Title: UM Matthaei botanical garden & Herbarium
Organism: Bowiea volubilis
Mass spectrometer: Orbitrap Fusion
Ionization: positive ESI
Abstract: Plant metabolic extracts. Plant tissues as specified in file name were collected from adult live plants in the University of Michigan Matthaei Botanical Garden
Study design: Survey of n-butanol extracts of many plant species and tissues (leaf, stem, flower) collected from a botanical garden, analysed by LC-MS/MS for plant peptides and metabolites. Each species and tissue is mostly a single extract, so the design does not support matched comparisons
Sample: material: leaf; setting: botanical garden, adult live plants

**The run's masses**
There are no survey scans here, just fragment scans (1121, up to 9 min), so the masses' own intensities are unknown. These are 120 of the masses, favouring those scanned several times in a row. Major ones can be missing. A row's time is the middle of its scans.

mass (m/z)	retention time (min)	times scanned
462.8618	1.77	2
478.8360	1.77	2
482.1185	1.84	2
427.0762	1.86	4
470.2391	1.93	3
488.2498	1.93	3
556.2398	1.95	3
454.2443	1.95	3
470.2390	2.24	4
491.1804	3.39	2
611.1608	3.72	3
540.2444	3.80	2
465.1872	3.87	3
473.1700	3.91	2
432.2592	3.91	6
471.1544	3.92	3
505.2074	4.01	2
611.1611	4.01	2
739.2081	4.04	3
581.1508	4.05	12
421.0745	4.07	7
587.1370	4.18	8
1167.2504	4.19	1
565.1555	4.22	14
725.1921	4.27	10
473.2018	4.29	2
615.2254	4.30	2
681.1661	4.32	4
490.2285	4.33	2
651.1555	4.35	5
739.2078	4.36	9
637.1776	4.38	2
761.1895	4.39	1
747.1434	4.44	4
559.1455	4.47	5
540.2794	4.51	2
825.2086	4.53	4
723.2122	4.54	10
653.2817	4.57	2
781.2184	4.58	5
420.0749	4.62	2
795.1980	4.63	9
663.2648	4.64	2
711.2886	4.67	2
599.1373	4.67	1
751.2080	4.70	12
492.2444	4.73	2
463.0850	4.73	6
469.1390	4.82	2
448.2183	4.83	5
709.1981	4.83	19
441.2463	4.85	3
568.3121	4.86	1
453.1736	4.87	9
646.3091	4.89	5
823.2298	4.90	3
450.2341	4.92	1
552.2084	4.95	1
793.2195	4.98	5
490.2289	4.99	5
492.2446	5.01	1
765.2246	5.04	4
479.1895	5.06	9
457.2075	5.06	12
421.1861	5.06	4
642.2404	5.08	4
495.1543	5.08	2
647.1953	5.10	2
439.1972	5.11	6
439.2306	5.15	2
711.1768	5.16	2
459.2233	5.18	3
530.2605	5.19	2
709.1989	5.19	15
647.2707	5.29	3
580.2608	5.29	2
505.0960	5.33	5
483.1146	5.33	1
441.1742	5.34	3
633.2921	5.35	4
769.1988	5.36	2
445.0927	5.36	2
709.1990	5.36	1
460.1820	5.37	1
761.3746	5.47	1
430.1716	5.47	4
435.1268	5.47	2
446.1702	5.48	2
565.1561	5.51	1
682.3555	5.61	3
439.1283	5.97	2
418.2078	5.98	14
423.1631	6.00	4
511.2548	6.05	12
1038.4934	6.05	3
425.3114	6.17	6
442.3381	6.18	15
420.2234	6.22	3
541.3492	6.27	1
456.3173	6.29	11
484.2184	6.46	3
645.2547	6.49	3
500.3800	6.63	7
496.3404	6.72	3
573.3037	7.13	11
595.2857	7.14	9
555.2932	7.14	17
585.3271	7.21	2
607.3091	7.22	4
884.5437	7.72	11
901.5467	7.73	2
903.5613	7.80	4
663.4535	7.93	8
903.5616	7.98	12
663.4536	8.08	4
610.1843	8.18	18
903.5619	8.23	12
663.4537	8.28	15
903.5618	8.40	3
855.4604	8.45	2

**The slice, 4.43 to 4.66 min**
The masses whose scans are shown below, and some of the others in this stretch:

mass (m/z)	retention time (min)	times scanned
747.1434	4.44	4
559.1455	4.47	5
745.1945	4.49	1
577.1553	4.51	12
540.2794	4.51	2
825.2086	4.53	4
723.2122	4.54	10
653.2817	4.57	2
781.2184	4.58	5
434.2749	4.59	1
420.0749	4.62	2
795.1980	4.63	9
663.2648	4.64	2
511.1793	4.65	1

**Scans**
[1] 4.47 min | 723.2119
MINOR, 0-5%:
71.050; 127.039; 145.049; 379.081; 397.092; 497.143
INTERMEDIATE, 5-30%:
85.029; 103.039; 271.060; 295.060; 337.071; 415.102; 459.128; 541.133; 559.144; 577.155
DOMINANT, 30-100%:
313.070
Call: C33H39O18+; most likely C33H38O18 as [M+H]+. No structure assigned. (p = 0.99). Likely class: Flavonoids.
Fragment ions: 85.029 = C4H5O2+ | 103.039 = C4H7O3+ | 271.060 = C15H11O5+ | 295.060 = C17H11O5+ | 313.070 = C17H13O6+ | 337.071 = C19H13O6+ | 379.081 = C21H15O7+ | 397.092 = C21H17O8+ | 415.102 = C21H19O9+ | 459.128 = C23H23O10+ | 541.133 = C27H25O12+ | 559.144 = C27H27O13+ | 577.155 = C27H29O14+

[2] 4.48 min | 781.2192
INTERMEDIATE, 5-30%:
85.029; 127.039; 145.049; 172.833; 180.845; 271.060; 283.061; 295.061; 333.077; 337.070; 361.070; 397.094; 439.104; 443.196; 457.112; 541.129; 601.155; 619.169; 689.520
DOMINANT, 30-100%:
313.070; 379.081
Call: Best ion formula, uncertain: C35H41O20+. (p = 0.80).
Fragment ions: 85.029 = C4H5O2+ | 127.039 = C6H7O3+ | 145.049 = C6H9O4+ | 271.060 = C15H11O5+ | 283.061 = C16H11O5+ | 295.061 = C17H11O5+ | 313.070 = C17H13O6+ | 333.077 = C20H13O5+ | 337.070 = C19H13O6+ | 361.070 = C21H13O6+ | 379.081 = C21H15O7+ | 397.094 = C21H17O8+ | 439.104 = C23H19O9+ | 457.112 = C23H21O10+ | 601.155 = C29H29O14+ | 619.169 = C29H31O15+

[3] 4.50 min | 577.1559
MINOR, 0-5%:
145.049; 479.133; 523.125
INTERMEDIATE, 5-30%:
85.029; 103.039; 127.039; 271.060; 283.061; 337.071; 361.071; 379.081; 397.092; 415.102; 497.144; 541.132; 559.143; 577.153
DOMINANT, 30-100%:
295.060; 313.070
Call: The ion is C27H29O14+. (p = 1.00). Likely class: Flavonoids.
Fragment ions: 85.029 = C4H5O2+ | 103.039 = C4H7O3+ | 127.039 = C6H7O3+ | 271.060 = C15H11O5+ | 283.061 = C16H11O5+ | 295.060 = C17H11O5+ | 313.070 = C17H13O6+ | 337.071 = C19H13O6+ | 379.081 = C21H15O7+ | 397.092 = C21H17O8+ | 415.102 = C21H19O9+ | 497.144 = C26H25O10+ | 541.132 = C27H25O12+ | 559.143 = C27H27O13+ | 577.153 = precursor

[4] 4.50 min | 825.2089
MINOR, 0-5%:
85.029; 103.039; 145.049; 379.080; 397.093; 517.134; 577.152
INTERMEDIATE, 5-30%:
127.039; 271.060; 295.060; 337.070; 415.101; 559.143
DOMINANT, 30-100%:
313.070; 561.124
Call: C36H41O22+; most likely C36H40O22 as [M+H]+. No structure assigned. (p = 0.87). Likely class: Flavonoids.
Fragment ions: 127.039 = C6H7O3+ | 271.060 = C15H11O5+ | 295.060 = C17H11O5+ | 313.070 = C17H13O6+ | 337.070 = C19H13O6+ | 379.080 = C21H15O7+ | 415.101 = C21H19O9+ | 559.143 = C27H27O13+ | 561.124 = C26H25O14+

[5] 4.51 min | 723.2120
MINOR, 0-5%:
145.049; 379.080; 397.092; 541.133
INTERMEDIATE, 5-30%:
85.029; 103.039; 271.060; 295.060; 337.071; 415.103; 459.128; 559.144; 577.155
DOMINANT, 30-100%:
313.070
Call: C33H39O18+; most likely C33H38O18 as [M+H]+. No structure assigned. (p = 0.99). Likely class: Flavonoids.
Fragment ions: 85.029 = C4H5O2+ | 103.039 = C4H7O3+ | 271.060 = C15H11O5+ | 295.060 = C17H11O5+ | 313.070 = C17H13O6+ | 337.071 = C19H13O6+ | 379.080 = C21H15O7+ | 397.092 = C21H17O8+ | 415.103 = C21H19O9+ | 459.128 = C23H23O10+ | 541.133 = C27H25O12+ | 559.144 = C27H27O13+ | 577.155 = C27H29O14+

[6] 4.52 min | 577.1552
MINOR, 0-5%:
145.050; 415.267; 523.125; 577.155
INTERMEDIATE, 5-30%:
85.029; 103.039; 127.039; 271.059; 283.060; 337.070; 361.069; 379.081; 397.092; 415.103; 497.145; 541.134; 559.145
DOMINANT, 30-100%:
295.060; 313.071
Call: The ion is C27H29O14+. (p = 1.00). Likely class: Flavonoids.
Fragment ions: 85.029 = C4H5O2+ | 103.039 = C4H7O3+ | 127.039 = C6H7O3+ | 145.050 = C6H9O4+ | 283.060 = C16H11O5+ | 295.060 = C17H11O5+ | 313.071 = C17H13O6+ | 337.070 = C19H13O6+ | 379.081 = C21H15O7+ | 397.092 = C21H17O8+ | 415.103 = C21H19O9+ | 497.145 = C26H25O10+ | 523.125 = C27H23O11+ | 541.134 = C27H25O12+ | 559.145 = C27H27O13+ | 577.155 = precursor

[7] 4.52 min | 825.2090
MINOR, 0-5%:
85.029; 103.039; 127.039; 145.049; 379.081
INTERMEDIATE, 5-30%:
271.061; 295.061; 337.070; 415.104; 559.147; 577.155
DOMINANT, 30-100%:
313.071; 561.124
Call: C36H41O22+; most likely C36H40O22 as [M+H]+. No structure assigned. (p = 0.87). Likely class: Flavonoids.
Fragment ions: 85.029 = C4H5O2+ | 103.039 = C4H7O3+ | 127.039 = C6H7O3+ | 145.049 = C6H9O4+ | 271.061 = C15H11O5+ | 295.061 = C17H11O5+ | 313.071 = C17H13O6+ | 337.070 = C19H13O6+ | 415.104 = C21H19O9+ | 559.147 = C27H27O13+ | 561.124 = C26H25O14+ | 577.155 = C27H29O14+

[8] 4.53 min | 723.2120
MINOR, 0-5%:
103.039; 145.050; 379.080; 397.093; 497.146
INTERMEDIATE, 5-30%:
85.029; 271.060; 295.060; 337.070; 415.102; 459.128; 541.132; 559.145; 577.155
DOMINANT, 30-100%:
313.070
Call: C33H39O18+; most likely C33H38O18 as [M+H]+. No structure assigned. (p = 0.99). Likely class: Flavonoids.
Fragment ions: 85.029 = C4H5O2+ | 103.039 = C4H7O3+ | 271.060 = C15H11O5+ | 295.060 = C17H11O5+ | 313.070 = C17H13O6+ | 337.070 = C19H13O6+ | 379.080 = C21H15O7+ | 415.102 = C21H19O9+ | 459.128 = C23H23O10+ | 541.132 = C27H25O12+ | 559.145 = C27H27O13+ | 577.155 = C27H29O14+

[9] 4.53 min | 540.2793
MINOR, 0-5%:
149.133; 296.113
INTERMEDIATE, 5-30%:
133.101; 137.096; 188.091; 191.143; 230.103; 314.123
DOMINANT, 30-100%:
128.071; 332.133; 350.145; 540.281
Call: Tentative formulas, best first: C27H42NO10+ 0.61. Under C27H42NO10+: assigned product ions: 350.145 C14H24NO9+, 332.133 C14H22NO8+, 314.123 C14H20NO7+, 230.103 C10H16NO5+, 191.143 C13H19O+, 188.091 C8H14NO4+, 137.096 C9H13O+, 133.101 C10H13+. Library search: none.

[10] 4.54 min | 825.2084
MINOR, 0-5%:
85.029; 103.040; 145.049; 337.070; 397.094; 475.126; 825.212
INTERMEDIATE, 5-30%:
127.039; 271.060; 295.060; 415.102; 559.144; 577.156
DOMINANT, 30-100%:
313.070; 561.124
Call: C36H41O22+; most likely C36H40O22 as [M+H]+. No structure assigned. (p = 0.87). Likely class: Flavonoids.
Fragment ions: 85.029 = C4H5O2+ | 103.040 = C4H7O3+ | 127.039 = C6H7O3+ | 145.049 = C6H9O4+ | 271.060 = C15H11O5+ | 295.060 = C17H11O5+ | 313.070 = C17H13O6+ | 337.070 = C19H13O6+ | 415.102 = C21H19O9+ | 559.144 = C27H27O13+ | 561.124 = C26H25O14+ | 577.156 = C27H29O14+ | 825.212 = precursor

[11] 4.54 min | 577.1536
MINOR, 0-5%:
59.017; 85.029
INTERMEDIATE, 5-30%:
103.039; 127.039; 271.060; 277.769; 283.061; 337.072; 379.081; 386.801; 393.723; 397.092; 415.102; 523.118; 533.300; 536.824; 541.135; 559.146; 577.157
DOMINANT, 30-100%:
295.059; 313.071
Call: The ion is C27H29O14+. (p = 1.00). Likely class: Flavonoids.
Fragment ions: 85.029 = C4H5O2+ | 103.039 = C4H7O3+ | 127.039 = C6H7O3+ | 271.060 = C15H11O5+ | 283.061 = C16H11O5+ | 295.059 = C17H11O5+ | 313.071 = C17H13O6+ | 337.072 = C19H13O6+ | 379.081 = C21H15O7+ | 397.092 = C21H17O8+ | 415.102 = C21H19O9+ | 541.135 = C27H25O12+ | 559.146 = C27H27O13+ | 577.157 = precursor

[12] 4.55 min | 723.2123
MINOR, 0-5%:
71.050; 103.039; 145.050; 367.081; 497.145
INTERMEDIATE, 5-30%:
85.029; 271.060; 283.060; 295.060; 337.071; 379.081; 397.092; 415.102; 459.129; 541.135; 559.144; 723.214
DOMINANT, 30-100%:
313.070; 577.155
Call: The ion is C33H39O18+. (p = 0.99). Likely class: Flavonoids.
Fragment ions: 85.029 = C4H5O2+ | 103.039 = C4H7O3+ | 271.060 = C15H11O5+ | 283.060 = C16H11O5+ | 295.060 = C17H11O5+ | 313.070 = C17H13O6+ | 337.071 = C19H13O6+ | 379.081 = C21H15O7+ | 397.092 = C21H17O8+ | 415.102 = C21H19O9+ | 459.129 = C23H23O10+ | 497.145 = C26H25O10+ | 541.135 = C27H25O12+ | 559.144 = C27H27O13+ | 577.155 = C27H29O14+ | 723.214 = precursor

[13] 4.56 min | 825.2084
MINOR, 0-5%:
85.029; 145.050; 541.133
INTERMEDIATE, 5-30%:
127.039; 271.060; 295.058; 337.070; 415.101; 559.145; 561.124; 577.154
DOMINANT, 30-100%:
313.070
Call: C36H41O22+; most likely C36H40O22 as [M+H]+. No structure assigned. (p = 0.87). Likely class: Flavonoids.
Fragment ions: 85.029 = C4H5O2+ | 127.039 = C6H7O3+ | 145.050 = C6H9O4+ | 271.060 = C15H11O5+ | 313.070 = C17H13O6+ | 337.070 = C19H13O6+ | 415.101 = C21H19O9+ | 559.145 = C27H27O13+ | 561.124 = C26H25O14+ | 577.154 = C27H29O14+

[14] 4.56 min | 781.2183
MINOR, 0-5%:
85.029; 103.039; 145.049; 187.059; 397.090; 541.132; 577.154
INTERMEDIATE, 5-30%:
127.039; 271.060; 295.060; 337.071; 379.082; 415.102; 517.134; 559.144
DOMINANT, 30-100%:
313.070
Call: C35H41O20+; most likely C35H40O20 as [M+H]+. No structure assigned. (p = 0.99). Likely class: Flavonoids.
Fragment ions: 103.039 = C4H7O3+ | 127.039 = C6H7O3+ | 271.060 = C15H11O5+ | 295.060 = C17H11O5+ | 313.070 = C17H13O6+ | 337.071 = C19H13O6+ | 379.082 = C21H15O7+ | 415.102 = C21H19O9+ | 517.134 = C25H25O12+ | 559.144 = C27H27O13+ | 577.154 = C27H29O14+
Structure candidates for C35H40O20 [M+H]+, most likely first: 11% CC(=O)OCC1OC(OC2C(c3c(O)cc(O)c4c(=O)cc(-c5ccc(O)cc5)oc34)OC(COC(=O)CC(C)(O)CC(=O)O)C(O)C2O)C(O)C(O)C1O (in silico) | 89% other

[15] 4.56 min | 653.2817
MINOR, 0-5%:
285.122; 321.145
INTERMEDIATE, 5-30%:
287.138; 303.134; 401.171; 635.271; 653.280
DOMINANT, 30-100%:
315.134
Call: C33H41N4O10+; most likely C33H40N4O10 as [M+H]+. No structure assigned. (p = 0.96). Likely class: Tetrapyrroles and derivatives.
Fragment ions: 287.138 = C16H19N2O3+ | 303.134 = C16H19N2O4+ | 315.134 = C17H19N2O4+ | 401.171 = C21H25N2O6+ | 635.271 = C33H39N4O9+ | 653.280 = precursor

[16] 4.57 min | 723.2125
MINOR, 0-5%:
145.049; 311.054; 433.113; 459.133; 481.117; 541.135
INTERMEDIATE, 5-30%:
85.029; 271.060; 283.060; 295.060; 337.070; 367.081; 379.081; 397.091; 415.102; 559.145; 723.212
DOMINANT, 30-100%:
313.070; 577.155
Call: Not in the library, but it fragments like a known compound (CC1OC(OC2C(c3c(O)cc(OC4OC(CO)C(O)C(O)C4O)c4c(=O)cc(-c5ccc(O)cc5)oc34)OC(CO)C(O)C2O)C(O)C(O)C1O) offset by -18.0106 = -H2O. Ion formula C33H39O18+. The formula is firmer than the structure.
Fragment ions: 85.029 = C4H5O2+ | 271.060 = C15H11O5+ | 283.060 = C16H11O5+ | 295.060 = C17H11O5+ | 311.054 = C17H11O6+ | 313.070 = C17H13O6+ | 337.070 = C19H13O6+ | 367.081 = C20H15O7+ | 379.081 = C21H15O7+ | 397.091 = C21H17O8+ | 415.102 = C21H19O9+ | 433.113 = C21H21O10+ | 559.145 = C27H27O13+ | 577.155 = C27H29O14+ | 723.212 = precursor

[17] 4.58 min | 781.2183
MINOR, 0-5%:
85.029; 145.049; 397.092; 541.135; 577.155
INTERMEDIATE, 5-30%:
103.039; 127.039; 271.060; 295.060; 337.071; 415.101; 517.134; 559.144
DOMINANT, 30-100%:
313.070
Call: C35H41O20+; most likely C35H40O20 as [M+H]+. No structure assigned. (p = 0.99). Likely class: Flavonoids.
Fragment ions: 85.029 = C4H5O2+ | 103.039 = C4H7O3+ | 127.039 = C6H7O3+ | 271.060 = C15H11O5+ | 295.060 = C17H11O5+ | 313.070 = C17H13O6+ | 337.071 = C19H13O6+ | 415.101 = C21H19O9+ | 517.134 = C25H25O12+ | 559.144 = C27H27O13+ | 577.155 = C27H29O14+
Structure candidates for C35H40O20 [M+H]+, most likely first: 11% CC(=O)OCC1OC(OC2C(c3c(O)cc(O)c4c(=O)cc(-c5ccc(O)cc5)oc34)OC(COC(=O)CC(C)(O)CC(=O)O)C(O)C2O)C(O)C(O)C1O (in silico) | 89% other

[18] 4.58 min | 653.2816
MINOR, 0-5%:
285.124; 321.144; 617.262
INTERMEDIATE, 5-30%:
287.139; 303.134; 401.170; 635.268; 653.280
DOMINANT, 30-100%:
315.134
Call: C33H41N4O10+; most likely C33H40N4O10 as [M+H]+. No structure assigned. (p = 0.96). Likely class: Tetrapyrroles and derivatives.
Fragment ions: 287.139 = C16H19N2O3+ | 303.134 = C16H19N2O4+ | 315.134 = C17H19N2O4+ | 401.170 = C21H25N2O6+ | 635.268 = C33H39N4O9+ | 653.280 = precursor

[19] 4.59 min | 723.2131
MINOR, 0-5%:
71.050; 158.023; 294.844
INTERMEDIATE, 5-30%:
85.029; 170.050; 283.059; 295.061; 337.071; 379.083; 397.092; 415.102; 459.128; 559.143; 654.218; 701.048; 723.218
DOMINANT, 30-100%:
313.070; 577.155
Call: The ion is C33H39O18+. (p = 0.99). Likely class: Flavonoids.
Fragment ions: 71.050 = C4H7O+ | 85.029 = C4H5O2+ | 283.059 = C16H11O5+ | 295.061 = C17H11O5+ | 313.070 = C17H13O6+ | 337.071 = C19H13O6+ | 379.083 = C21H15O7+ | 397.092 = C21H17O8+ | 415.102 = C21H19O9+ | 459.128 = C23H23O10+ | 559.143 = C27H27O13+ | 577.155 = C27H29O14+ | 723.218 = precursor

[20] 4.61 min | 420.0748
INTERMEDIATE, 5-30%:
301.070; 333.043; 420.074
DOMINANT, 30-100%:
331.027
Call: Formula only (level 4): ion C19H18NO8S+; adduct uncertain.
Fragment ions: 301.070 = C16H13O6+ | 331.027 = C16H11O6S+ | 333.043 = C16H13O6S+ | 420.074 = precursor

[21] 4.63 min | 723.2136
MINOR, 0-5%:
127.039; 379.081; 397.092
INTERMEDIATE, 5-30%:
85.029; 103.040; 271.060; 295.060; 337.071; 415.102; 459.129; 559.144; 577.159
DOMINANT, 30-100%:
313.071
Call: C33H39O18+; most likely C33H38O18 as [M+H]+. No structure assigned. (p = 0.82). Likely class: Flavonoids. A better scan would help confirm this.
Fragment ions: 85.029 = C4H5O2+ | 103.040 = C4H7O3+ | 271.060 = C15H11O5+ | 295.060 = C17H11O5+ | 313.071 = C17H13O6+ | 337.071 = C19H13O6+ | 415.102 = C21H19O9+ | 459.129 = C23H23O10+ | 559.144 = C27H27O13+

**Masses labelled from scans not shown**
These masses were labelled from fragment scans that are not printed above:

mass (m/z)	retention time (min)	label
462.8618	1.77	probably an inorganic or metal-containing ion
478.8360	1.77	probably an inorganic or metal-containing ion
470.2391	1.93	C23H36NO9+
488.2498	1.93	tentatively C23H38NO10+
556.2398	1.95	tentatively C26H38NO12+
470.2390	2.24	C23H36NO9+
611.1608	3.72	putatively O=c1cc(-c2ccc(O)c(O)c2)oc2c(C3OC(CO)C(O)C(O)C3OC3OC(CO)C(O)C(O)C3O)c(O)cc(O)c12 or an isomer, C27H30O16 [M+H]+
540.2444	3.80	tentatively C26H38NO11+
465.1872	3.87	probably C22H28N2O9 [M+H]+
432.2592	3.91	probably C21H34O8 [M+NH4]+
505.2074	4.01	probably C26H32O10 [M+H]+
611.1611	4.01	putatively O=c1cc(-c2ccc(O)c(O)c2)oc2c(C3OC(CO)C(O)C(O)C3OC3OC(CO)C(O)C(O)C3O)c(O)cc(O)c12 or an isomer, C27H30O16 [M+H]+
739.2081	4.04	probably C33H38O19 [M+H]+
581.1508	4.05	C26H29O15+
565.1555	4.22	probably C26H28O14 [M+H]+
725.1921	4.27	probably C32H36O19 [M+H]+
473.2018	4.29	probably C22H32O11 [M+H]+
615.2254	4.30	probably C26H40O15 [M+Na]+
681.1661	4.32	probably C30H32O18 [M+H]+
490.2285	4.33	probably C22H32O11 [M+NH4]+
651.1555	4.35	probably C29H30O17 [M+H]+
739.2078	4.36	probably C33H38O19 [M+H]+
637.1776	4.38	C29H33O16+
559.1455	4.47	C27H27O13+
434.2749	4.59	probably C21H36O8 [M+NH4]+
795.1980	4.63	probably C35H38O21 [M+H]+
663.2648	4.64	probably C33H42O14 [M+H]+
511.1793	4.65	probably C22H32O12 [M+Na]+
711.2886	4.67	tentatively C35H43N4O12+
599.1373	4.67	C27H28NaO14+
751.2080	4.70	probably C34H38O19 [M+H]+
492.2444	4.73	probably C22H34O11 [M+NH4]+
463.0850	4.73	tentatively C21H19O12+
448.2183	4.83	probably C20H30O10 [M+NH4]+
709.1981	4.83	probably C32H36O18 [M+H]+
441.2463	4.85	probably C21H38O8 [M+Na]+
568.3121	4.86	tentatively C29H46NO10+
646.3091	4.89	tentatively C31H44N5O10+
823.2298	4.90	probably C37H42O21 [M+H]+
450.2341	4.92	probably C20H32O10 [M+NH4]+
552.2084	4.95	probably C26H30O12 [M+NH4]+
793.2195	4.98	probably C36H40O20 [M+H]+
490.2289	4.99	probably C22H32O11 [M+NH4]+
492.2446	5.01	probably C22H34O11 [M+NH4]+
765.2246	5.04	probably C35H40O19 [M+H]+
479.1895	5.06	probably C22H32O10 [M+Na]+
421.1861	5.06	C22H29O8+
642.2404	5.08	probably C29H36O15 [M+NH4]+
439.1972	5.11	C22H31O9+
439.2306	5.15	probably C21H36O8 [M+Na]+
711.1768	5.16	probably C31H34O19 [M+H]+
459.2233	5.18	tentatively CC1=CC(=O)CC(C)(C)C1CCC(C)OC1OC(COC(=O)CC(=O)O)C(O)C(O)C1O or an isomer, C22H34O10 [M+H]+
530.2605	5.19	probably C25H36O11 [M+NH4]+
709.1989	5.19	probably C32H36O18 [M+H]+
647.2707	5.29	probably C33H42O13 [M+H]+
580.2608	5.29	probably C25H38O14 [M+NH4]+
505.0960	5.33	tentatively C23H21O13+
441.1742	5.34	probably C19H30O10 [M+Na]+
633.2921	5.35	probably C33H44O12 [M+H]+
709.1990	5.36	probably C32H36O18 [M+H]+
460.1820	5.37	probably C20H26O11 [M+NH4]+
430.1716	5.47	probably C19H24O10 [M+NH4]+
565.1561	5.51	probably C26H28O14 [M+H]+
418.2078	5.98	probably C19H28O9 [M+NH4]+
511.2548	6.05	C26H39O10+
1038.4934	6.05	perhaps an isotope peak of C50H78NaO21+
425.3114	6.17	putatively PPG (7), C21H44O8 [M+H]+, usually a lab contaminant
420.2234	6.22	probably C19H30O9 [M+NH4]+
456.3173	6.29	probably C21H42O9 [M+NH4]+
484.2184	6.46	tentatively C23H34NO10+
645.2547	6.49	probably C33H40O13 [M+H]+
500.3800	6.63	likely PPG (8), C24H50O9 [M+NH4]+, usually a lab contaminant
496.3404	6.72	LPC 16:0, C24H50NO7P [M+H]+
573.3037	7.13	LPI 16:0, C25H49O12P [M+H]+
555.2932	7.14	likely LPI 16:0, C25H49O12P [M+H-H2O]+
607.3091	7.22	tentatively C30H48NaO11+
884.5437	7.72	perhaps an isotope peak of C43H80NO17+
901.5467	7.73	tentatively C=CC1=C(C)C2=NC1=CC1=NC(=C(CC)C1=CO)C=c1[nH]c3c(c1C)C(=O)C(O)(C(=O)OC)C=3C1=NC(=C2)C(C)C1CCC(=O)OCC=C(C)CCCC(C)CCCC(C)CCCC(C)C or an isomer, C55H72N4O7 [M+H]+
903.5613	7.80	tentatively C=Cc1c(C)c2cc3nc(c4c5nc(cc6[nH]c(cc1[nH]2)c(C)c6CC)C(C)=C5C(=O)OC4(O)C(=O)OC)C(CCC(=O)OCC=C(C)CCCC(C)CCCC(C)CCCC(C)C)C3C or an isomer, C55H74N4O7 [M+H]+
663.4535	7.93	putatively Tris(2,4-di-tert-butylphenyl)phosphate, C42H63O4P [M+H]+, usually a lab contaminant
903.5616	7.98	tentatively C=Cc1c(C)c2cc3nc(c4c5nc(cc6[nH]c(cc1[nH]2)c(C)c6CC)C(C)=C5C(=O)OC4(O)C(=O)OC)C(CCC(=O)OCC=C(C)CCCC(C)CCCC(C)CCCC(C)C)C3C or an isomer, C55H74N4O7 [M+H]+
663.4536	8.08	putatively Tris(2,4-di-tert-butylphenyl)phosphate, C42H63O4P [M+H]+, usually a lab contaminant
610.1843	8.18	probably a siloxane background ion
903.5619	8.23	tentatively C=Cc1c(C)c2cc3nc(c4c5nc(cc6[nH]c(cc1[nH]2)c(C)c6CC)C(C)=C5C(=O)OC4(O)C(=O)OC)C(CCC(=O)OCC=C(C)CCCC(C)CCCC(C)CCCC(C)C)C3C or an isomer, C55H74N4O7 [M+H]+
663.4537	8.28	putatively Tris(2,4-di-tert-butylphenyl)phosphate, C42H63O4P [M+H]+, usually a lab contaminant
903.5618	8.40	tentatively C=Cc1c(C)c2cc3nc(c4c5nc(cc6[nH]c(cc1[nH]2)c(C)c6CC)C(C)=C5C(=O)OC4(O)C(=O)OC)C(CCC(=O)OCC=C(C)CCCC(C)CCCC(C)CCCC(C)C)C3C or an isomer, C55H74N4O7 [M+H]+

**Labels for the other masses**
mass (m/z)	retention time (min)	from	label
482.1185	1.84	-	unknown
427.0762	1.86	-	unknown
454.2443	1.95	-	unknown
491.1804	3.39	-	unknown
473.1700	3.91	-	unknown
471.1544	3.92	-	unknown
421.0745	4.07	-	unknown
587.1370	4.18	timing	probably [M+Na]+ of the molecule that gives 565.1555 (C26H28O14)
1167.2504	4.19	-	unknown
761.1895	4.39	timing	probably [M+Na]+ of the molecule that gives 739.2078 (C33H38O19)
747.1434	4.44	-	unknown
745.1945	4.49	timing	probably [M+Na]+ of the molecule that gives 723.2122 (C33H38O18)
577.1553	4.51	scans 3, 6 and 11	C27H29O14+
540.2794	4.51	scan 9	unknown
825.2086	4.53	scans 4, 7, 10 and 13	probably C36H40O22 [M+H]+
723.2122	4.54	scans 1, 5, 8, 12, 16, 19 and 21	probably C33H38O18 [M+H]+
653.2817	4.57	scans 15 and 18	probably C33H40N4O10 [M+H]+
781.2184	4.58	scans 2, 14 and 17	probably C35H40O20 [M+H]+
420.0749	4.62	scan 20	C19H18NO8S+
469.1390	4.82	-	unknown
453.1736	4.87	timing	probably [M+Na]+ of the molecule that gives 448.2183 (C20H30O10)
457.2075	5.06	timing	probably [M+H]+ of the molecule that gives 479.1895 (C22H32O10)
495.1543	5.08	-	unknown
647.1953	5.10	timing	probably [M+Na]+ of the molecule that gives 642.2404 (C29H36O15)
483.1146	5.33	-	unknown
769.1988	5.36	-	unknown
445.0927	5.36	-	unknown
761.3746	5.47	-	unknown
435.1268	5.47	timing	probably [M+Na]+ of the molecule that gives 430.1716 (C19H24O10)
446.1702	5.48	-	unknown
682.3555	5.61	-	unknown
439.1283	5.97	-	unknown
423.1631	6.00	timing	probably [M+Na]+ of the molecule that gives 418.2078 (C19H28O9)
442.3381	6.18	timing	probably [M+NH4]+ of the molecule that gives 425.3114 (putatively PPG (7)), usually a lab contaminant
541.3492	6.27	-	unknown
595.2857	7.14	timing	probably [M+Na]+ of the molecule that gives 573.3037 (LPI 16:0)
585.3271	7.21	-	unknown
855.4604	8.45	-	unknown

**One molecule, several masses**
- At 4.22 min, 2 masses probably come from one molecule, C26H28O14: 565.1555 [M+H]+ and 587.1370 [M+Na]+.
- At 4.36 min, 2 masses probably come from one molecule, C33H38O19: 739.2078 [M+H]+ and 761.1895 [M+Na]+.
- At 4.54 min, 2 masses probably come from one molecule, C33H38O18: 723.2122 [M+H]+ and 745.1945 [M+Na]+.
- At 4.83 min, 2 masses probably come from one molecule, C20H30O10: 448.2183 [M+NH4]+ and 453.1736 [M+Na]+.
- At 5.06 min, 2 masses probably come from one molecule, C22H32O10: 479.1895 [M+Na]+ and 457.2075 [M+H]+.
- At 5.08 min, 2 masses probably come from one molecule, C29H36O15: 642.2404 [M+NH4]+ and 647.1953 [M+Na]+.
- At 5.47 min, 2 masses probably come from one molecule, C19H24O10: 430.1716 [M+NH4]+ and 435.1268 [M+Na]+.
- At 5.98 min, 2 masses probably come from one molecule, C19H28O9: 418.2078 [M+NH4]+ and 423.1631 [M+Na]+.
- At 6.17 min, 2 masses probably come from one molecule, putatively PPG (7) (C21H44O8), usually a lab contaminant: 425.3114 [M+H]+ and 442.3381 [M+NH4]+.
- At 7.13 min, 2 masses probably come from one molecule, LPI 16:0 (C25H49O12P): 573.3037 [M+H]+ and 595.2857 [M+Na]+.